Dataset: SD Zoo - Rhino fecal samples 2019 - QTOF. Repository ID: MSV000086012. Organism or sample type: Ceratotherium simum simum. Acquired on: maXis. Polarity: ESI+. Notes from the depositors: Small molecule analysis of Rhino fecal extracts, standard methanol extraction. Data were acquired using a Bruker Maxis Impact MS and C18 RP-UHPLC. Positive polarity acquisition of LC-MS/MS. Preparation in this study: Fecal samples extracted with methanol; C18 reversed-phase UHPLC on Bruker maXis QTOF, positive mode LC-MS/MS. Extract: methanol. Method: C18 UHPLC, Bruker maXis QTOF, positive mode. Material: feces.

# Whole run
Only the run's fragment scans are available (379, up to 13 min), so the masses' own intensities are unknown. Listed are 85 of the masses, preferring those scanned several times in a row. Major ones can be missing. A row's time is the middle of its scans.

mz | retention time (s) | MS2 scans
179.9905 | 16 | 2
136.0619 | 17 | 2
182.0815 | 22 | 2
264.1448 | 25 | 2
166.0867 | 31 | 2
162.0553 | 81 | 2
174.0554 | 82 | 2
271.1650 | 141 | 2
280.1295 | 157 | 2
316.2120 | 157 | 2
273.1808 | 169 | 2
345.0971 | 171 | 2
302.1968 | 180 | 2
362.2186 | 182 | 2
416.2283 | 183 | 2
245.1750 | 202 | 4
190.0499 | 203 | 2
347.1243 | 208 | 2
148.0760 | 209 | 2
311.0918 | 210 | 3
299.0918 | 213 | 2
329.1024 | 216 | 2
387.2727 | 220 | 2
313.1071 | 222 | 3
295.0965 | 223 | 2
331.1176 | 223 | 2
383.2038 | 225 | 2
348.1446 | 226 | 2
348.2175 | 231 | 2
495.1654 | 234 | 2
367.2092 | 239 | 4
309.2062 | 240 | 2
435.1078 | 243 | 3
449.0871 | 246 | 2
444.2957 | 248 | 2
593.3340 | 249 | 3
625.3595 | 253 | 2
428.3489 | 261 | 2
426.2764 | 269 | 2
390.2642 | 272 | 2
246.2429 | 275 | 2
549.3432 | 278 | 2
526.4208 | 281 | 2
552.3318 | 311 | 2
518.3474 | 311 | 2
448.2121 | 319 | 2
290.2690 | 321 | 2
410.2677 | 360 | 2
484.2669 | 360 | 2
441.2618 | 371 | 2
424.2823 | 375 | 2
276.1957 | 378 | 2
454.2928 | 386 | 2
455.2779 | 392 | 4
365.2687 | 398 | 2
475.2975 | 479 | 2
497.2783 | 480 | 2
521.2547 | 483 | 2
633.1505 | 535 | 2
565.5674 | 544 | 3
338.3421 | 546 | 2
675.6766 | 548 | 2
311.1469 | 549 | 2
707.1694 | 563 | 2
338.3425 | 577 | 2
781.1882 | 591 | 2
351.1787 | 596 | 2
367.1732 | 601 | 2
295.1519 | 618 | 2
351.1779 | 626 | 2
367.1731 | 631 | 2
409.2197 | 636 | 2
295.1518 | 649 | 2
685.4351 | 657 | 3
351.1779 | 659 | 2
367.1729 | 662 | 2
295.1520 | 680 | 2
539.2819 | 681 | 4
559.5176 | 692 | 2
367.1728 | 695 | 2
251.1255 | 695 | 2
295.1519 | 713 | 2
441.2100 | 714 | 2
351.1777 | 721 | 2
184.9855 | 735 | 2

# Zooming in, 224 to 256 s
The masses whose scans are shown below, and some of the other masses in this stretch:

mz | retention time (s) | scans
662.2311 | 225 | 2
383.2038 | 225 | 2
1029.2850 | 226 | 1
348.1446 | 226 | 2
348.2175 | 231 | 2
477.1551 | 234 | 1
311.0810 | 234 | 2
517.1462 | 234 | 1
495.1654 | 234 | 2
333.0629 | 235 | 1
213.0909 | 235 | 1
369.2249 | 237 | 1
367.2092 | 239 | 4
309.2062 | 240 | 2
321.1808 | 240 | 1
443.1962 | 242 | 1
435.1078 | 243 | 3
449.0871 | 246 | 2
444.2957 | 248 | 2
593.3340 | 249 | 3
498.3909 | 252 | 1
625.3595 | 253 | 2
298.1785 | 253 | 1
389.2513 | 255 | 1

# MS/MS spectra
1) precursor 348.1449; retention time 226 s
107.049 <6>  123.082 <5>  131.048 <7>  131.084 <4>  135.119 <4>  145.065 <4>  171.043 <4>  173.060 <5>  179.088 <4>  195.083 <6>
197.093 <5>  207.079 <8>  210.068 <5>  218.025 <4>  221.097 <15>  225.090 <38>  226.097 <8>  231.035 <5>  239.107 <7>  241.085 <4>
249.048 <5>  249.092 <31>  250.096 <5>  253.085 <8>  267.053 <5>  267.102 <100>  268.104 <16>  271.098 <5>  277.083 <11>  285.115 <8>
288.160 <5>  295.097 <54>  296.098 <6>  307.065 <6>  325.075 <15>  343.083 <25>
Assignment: Composition C18H22NO6+; not identified further. This scan alone may not settle the call. Confidence 0.93.
Annotated peaks: 295.097: C18H15O4+; 271.098: C16H15O4+; 267.102: C17H15O3+; 249.092: C17H13O2+; 241.085: C15H13O3+; 239.107: C16H15O2+; 225.090: C15H13O2+; 221.097: C16H13O+; 173.060: C11H9O2+; 145.065: C10H9O+; 123.082: C8H11O+; 107.049: C7H7O+

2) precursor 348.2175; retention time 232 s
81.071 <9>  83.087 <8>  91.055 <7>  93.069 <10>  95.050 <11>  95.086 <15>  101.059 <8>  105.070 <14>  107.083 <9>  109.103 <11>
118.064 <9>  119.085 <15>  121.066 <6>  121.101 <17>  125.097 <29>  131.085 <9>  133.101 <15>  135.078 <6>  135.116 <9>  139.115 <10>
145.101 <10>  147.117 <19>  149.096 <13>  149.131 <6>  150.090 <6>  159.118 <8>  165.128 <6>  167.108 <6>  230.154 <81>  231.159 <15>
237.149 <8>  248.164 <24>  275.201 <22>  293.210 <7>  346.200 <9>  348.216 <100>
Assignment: Tentative composition C20H30NO4+. Confidence 0.70.
Annotated peaks: 348.216: C20H30NO4+ (precursor); 293.210: C18H29O3+; 275.201: C18H27O2+; 248.164: C15H22NO2+; 237.149: C14H21O3+; 230.154: C15H20NO+; 167.108: C10H15O2+; 165.128: C11H17O+; 159.118: C12H15+; 149.096: C10H13O+; 147.117: C11H15+; 145.101: C11H13+; 135.116: C10H15+; 133.101: C10H13+; 131.085: C10H11+; 125.097: C8H13O+; 121.101: C9H13+; 121.066: C8H9O+; 118.064: C8H8N+; 105.070: C8H9+; 101.059: C5H9O2+; 95.086: C7H11+; 95.050: C6H7O+; 91.055: C7H7+; 83.087: C6H11+; 81.071: C6H9+

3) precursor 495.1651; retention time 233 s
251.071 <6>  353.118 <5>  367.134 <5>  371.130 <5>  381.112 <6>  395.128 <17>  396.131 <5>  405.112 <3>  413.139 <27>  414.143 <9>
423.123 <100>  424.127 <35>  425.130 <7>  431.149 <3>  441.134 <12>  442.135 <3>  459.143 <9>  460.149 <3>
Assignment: Tentative composition C27H27O9+. Confidence 0.52.
Annotated peaks: 459.143: C27H23O7+; 441.134: C27H21O6+; 423.123: C27H19O5+; 413.139: C26H21O5+; 395.128: C26H19O4+; 381.112: C25H17O4+; 371.130: C24H19O4+; 367.134: C25H19O3+; 353.118: C24H17O3+; 251.071: C16H11O3+

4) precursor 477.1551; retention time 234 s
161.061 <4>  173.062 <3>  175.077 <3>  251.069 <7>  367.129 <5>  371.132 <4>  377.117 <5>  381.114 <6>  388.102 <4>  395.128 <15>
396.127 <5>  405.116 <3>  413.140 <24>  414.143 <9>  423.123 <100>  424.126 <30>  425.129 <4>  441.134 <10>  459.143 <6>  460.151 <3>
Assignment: C27H25O8+; most likely C27H24O8 as [M+H]+. No structure assigned. Confidence 0.87.
Annotated peaks: 459.143: C27H23O7+; 441.134: C27H21O6+; 423.123: C27H19O5+; 413.140: C26H21O5+; 395.128: C26H19O4+; 381.114: C25H17O4+; 377.117: C26H17O3+; 251.069: C16H11O3+

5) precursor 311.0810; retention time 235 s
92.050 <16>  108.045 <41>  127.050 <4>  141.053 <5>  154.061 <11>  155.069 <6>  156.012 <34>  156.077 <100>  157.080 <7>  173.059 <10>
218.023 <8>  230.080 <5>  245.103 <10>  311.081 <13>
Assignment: [M+H]+ of C12H14N4O4S, probably Sulfadimethoxine, COc1cc(NS(=O)(=O)c2ccc(N)cc2)nc(OC)n1. Confidence 0.79.
Ranked candidates for C12H14N4O4S [M+H]+: Sulfadimethoxine, COc1cc(NS(=O)(=O)c2ccc(N)cc2)nc(OC)n1 0.79; sulphamoprine, COc1cc(OC)nc(NS(=O)(=O)c2ccc(N)cc2)n1 0.09; Sulfadoxine, COc1ncnc(NS(=O)(=O)c2ccc(N)cc2)c1OC 0.05; not listed 0.07
Annotated peaks: 311.081: C12H15N4O4S+ (precursor); 245.103: C12H13N4O2+; 218.023: C6H8N3O4S+ from *S(=O)(=O)Nc1cc(OC)nc(OC)n1; 156.077: C6H10N3O2+ from *Nc1cc(OC)nc(OC)n1; 156.012: C6H6NO2S+ from *S(=O)(=O)c1ccc(N)cc1; 154.061: C6H8N3O2+ from *Nc1cc(OC)nc(OC)n1; 108.045: C6H6NO+; 92.050: C6H6N+ from *c1ccc(N)cc1

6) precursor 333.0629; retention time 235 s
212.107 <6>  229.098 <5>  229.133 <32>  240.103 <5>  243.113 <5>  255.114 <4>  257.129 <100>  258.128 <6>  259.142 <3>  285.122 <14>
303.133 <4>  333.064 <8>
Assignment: Appears at about the same time as scan 5, and together they fit one molecule, C12H14N4O4S, as [M+H]+ there and [M+Na]+ here. The ion is then C12H14N4NaO4S+.

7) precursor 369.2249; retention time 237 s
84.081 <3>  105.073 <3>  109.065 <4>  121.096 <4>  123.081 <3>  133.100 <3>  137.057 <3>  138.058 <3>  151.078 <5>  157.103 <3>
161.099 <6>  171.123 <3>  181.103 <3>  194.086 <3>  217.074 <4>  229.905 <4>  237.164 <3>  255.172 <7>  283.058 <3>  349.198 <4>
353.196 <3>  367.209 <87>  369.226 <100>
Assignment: Tentative composition C18H34NaO6+. This scan alone may not settle the call.

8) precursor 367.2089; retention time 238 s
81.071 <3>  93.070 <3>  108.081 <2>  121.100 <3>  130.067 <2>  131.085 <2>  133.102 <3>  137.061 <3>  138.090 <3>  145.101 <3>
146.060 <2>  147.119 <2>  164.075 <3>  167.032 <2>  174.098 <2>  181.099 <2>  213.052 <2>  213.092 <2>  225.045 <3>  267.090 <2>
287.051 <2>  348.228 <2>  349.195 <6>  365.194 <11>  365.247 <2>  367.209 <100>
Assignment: Tentative composition C18H32NaO6+. This scan alone may not settle the call.

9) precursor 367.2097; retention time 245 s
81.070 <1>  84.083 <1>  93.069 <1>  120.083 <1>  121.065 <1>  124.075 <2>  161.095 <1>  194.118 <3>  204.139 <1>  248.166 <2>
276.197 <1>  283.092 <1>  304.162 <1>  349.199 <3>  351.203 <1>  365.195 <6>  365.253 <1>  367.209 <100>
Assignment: Tentative composition C18H32NaO6+.

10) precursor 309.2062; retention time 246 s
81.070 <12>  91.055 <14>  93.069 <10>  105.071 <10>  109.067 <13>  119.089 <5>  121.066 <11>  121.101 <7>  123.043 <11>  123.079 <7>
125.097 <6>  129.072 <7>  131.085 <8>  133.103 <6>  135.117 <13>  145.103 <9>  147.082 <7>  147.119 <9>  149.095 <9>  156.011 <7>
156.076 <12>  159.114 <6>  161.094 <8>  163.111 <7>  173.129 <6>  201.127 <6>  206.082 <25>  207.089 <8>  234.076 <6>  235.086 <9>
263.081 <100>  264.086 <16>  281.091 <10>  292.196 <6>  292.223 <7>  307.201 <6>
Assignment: Tentative composition C18H29O4+. This scan alone may not settle the call. Some main peaks are unassigned, so the spectrum may be mixed.

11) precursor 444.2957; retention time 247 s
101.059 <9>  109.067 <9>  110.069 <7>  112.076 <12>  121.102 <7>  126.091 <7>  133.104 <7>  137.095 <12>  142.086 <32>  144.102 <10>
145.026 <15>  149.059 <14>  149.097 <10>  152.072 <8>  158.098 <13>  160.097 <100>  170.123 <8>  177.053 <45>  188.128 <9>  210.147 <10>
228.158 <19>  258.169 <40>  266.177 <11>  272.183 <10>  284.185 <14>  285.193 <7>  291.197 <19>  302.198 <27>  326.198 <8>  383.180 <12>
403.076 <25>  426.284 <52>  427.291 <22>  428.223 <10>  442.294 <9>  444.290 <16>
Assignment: Composition C23H42NO7+; not identified further. This scan alone may not settle the call. Confidence 0.90.
Annotated peaks: 427.291: C23H41NO6+•; 426.284: C23H40NO6+; 326.198: C17H28NO5+; 302.198: C15H28NO5+; 284.185: C15H26NO4+; 266.177: C15H24NO3+; 258.169: C13H24NO4+; 188.128: C9H18NO3+; 160.097: C7H14NO3+; 152.072: C8H10NO2+; 149.097: C10H13O+; 149.059: C9H9O2+; 144.102: C7H14NO2+; 142.086: C7H12NO2+; 137.095: C9H13O+; 126.091: C7H12NO+; 121.102: C9H13+; 112.076: C6H10NO+

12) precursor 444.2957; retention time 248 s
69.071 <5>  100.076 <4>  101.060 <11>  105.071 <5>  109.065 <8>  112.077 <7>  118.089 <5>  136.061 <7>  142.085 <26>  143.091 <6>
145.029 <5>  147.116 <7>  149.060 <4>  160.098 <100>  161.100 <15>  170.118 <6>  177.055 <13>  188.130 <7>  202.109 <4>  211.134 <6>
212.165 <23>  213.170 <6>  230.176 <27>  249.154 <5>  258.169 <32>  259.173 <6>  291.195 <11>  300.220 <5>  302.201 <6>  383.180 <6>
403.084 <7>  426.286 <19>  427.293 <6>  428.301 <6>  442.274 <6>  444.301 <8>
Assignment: Tentative composition C23H42NO7+. This scan alone may not settle the call. Confidence 0.87.
Annotated peaks: 444.301: C23H42NO7+ (precursor); 426.286: C23H40NO6+; 230.176: C12H24NO3+; 212.165: C12H22NO2+; 211.134: C12H19O3+; 202.109: C9H16NO4+; 177.055: C10H9O3+; 170.118: C9H16NO2+; 160.098: C7H14NO3+; 149.060: C9H9O2+; 145.029: C9H5O2+; 136.061: C4H10NO4+; 112.077: C6H10NO+; 109.065: C7H9O+; 105.071: C8H9+; 101.060: C5H9O2+; 100.076: C5H10NO+

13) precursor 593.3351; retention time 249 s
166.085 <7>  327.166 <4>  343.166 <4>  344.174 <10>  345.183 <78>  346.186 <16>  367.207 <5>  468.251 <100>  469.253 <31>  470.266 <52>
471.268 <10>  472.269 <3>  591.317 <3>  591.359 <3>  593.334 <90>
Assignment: [M+H]+ of C33H44N4O6; best candidate, uncertain: Urobilinogen, CCC1=C(C)C(Cc2[nH]c(Cc3[nH]c(CC4NC(=O)C(C)=C4CC)c(C)c3CCC(=O)O)c(CCC(=O)O)c2C)NC1=O. Confidence 0.58. Class: Tetrapyrroles and derivatives.
Ranked candidates for C33H44N4O6 [M+H]+: Urobilinogen, CCC1=C(C)C(Cc2[nH]c(Cc3[nH]c(CC4NC(=O)C(C)=C4CC)c(C)c3CCC(=O)O)c(CCC(=O)O)c2C)NC1=O 0.58; CCC=C(C)C(Cc1[nH]c(C=C2N=C(CC3NC(=O)C(C)=C3CC)C(C)=C2CCC(=O)O)c(CCC(=O)O)c1C)NC=O 0.04; CCC1=C(C)C(Cc2[nH]c(Cc3[nH]c(CC4NC(=O)C(CC)=C4C)c(C)c3CCC(=O)O)c(CCC(=O)O)c2C)NC1=O 0.04; not listed 0.34
Annotated peaks: 593.334: C33H45N4O6+ (precursor); 470.266: C26H36N3O5+; 468.251: C26H34N3O5+; 367.207: C27H27O+; 345.183: C19H25N2O4+

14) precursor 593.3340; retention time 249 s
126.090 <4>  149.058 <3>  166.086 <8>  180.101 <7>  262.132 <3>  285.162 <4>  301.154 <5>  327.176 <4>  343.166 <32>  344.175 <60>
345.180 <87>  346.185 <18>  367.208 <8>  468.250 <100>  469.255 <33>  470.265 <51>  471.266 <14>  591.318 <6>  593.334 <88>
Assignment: C33H45N4O6+; most likely C33H44N4O6 as [M+H]+. No structure assigned. Confidence 0.83.
Ranked candidates for C33H44N4O6 [M+H]+: CCC1=C(C)C(=O)NC1CC1=NC(=Cc2[nH]c(CC3NC(=O)C(CC)C3C)c(C)c2CCC(=O)O)C(CCC(=O)O)=C1C (in silico) 0.12; CCC=C(C)C(Cc1[nH]c(C=C2N=C(CC3NC(=O)C(C)=C3CC)C(C)=C2CCC(=O)O)c(CCC(=O)O)c1C)NC=O 0.04; not listed 0.84
Annotated peaks: 593.334: C33H45N4O6+ (precursor); 470.265: C26H36N3O5+; 468.250: C26H34N3O5+; 367.208: C27H27O+; 345.180: C19H25N2O4+; 344.175: C22H22N3O+; 343.166: C19H23N2O4+; 301.154: C17H21N2O3+; 166.086: C9H12NO2+

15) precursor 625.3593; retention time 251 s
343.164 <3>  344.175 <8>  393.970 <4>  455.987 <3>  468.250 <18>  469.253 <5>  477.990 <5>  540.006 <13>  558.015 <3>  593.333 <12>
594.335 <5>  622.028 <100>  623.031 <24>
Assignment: Composition C34H49N4O7+; not identified further. This scan alone may not settle the call. Some main peaks are unassigned, so the spectrum may be mixed.

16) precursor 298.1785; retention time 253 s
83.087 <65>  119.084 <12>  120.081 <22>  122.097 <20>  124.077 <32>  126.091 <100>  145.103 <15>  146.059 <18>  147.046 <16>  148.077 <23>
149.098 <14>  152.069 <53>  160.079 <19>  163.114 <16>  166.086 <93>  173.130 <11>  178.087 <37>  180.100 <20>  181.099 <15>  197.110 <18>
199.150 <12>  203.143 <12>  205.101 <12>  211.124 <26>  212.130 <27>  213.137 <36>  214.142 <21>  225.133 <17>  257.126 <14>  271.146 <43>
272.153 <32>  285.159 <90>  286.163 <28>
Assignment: By mass alone: 122.097 C8H12N+, 120.081 C8H10N+. Commonly read as 120.081 (phenylalanine immonium), though other structures fit. Formula: undetermined. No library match.

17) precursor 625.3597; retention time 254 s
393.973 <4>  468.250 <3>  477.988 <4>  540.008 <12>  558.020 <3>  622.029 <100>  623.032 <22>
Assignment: Tentative composition C34H49N4O7+. This scan alone may not settle the call. Some main peaks are unassigned, so the spectrum may be mixed.

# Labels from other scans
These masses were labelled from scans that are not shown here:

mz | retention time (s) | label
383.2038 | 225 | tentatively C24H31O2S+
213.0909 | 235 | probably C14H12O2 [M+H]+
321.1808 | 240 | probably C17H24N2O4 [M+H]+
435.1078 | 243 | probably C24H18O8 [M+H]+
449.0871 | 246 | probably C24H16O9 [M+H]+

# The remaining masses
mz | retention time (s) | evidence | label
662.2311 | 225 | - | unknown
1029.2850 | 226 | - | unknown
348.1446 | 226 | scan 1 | probably C18H22NO6+
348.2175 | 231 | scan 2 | tentatively C20H30NO4+
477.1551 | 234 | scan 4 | probably C27H24O8 [M+H]+
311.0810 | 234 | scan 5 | likely Sulfadimethoxine, C12H14N4O4S [M+H]+, often an added standard
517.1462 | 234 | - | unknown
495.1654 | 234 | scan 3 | tentatively C27H27O9+
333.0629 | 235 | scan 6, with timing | probably [M+Na]+ of the molecule that gives 311.0810 (likely Sulfadimethoxine), often an added standard
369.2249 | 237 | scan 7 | tentatively C18H34NaO6+
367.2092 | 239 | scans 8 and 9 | tentatively C18H32NaO6+
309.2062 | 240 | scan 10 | tentatively C18H29O4+ (the spectrum may be mixed)
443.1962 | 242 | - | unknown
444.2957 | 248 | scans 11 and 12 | probably C23H42NO7+
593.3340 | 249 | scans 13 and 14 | tentatively Urobilinogen, C33H44N4O6 [M+H]+
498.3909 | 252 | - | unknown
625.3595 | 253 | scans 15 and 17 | probably C34H49N4O7+ (the spectrum may be mixed)
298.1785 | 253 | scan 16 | unknown
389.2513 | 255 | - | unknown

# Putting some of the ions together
- At 234 s, 2 masses probably come from one molecule, likely Sulfadimethoxine (C12H14N4O4S), often an added standard: 311.0810 [M+H]+ and 333.0629 [M+Na]+.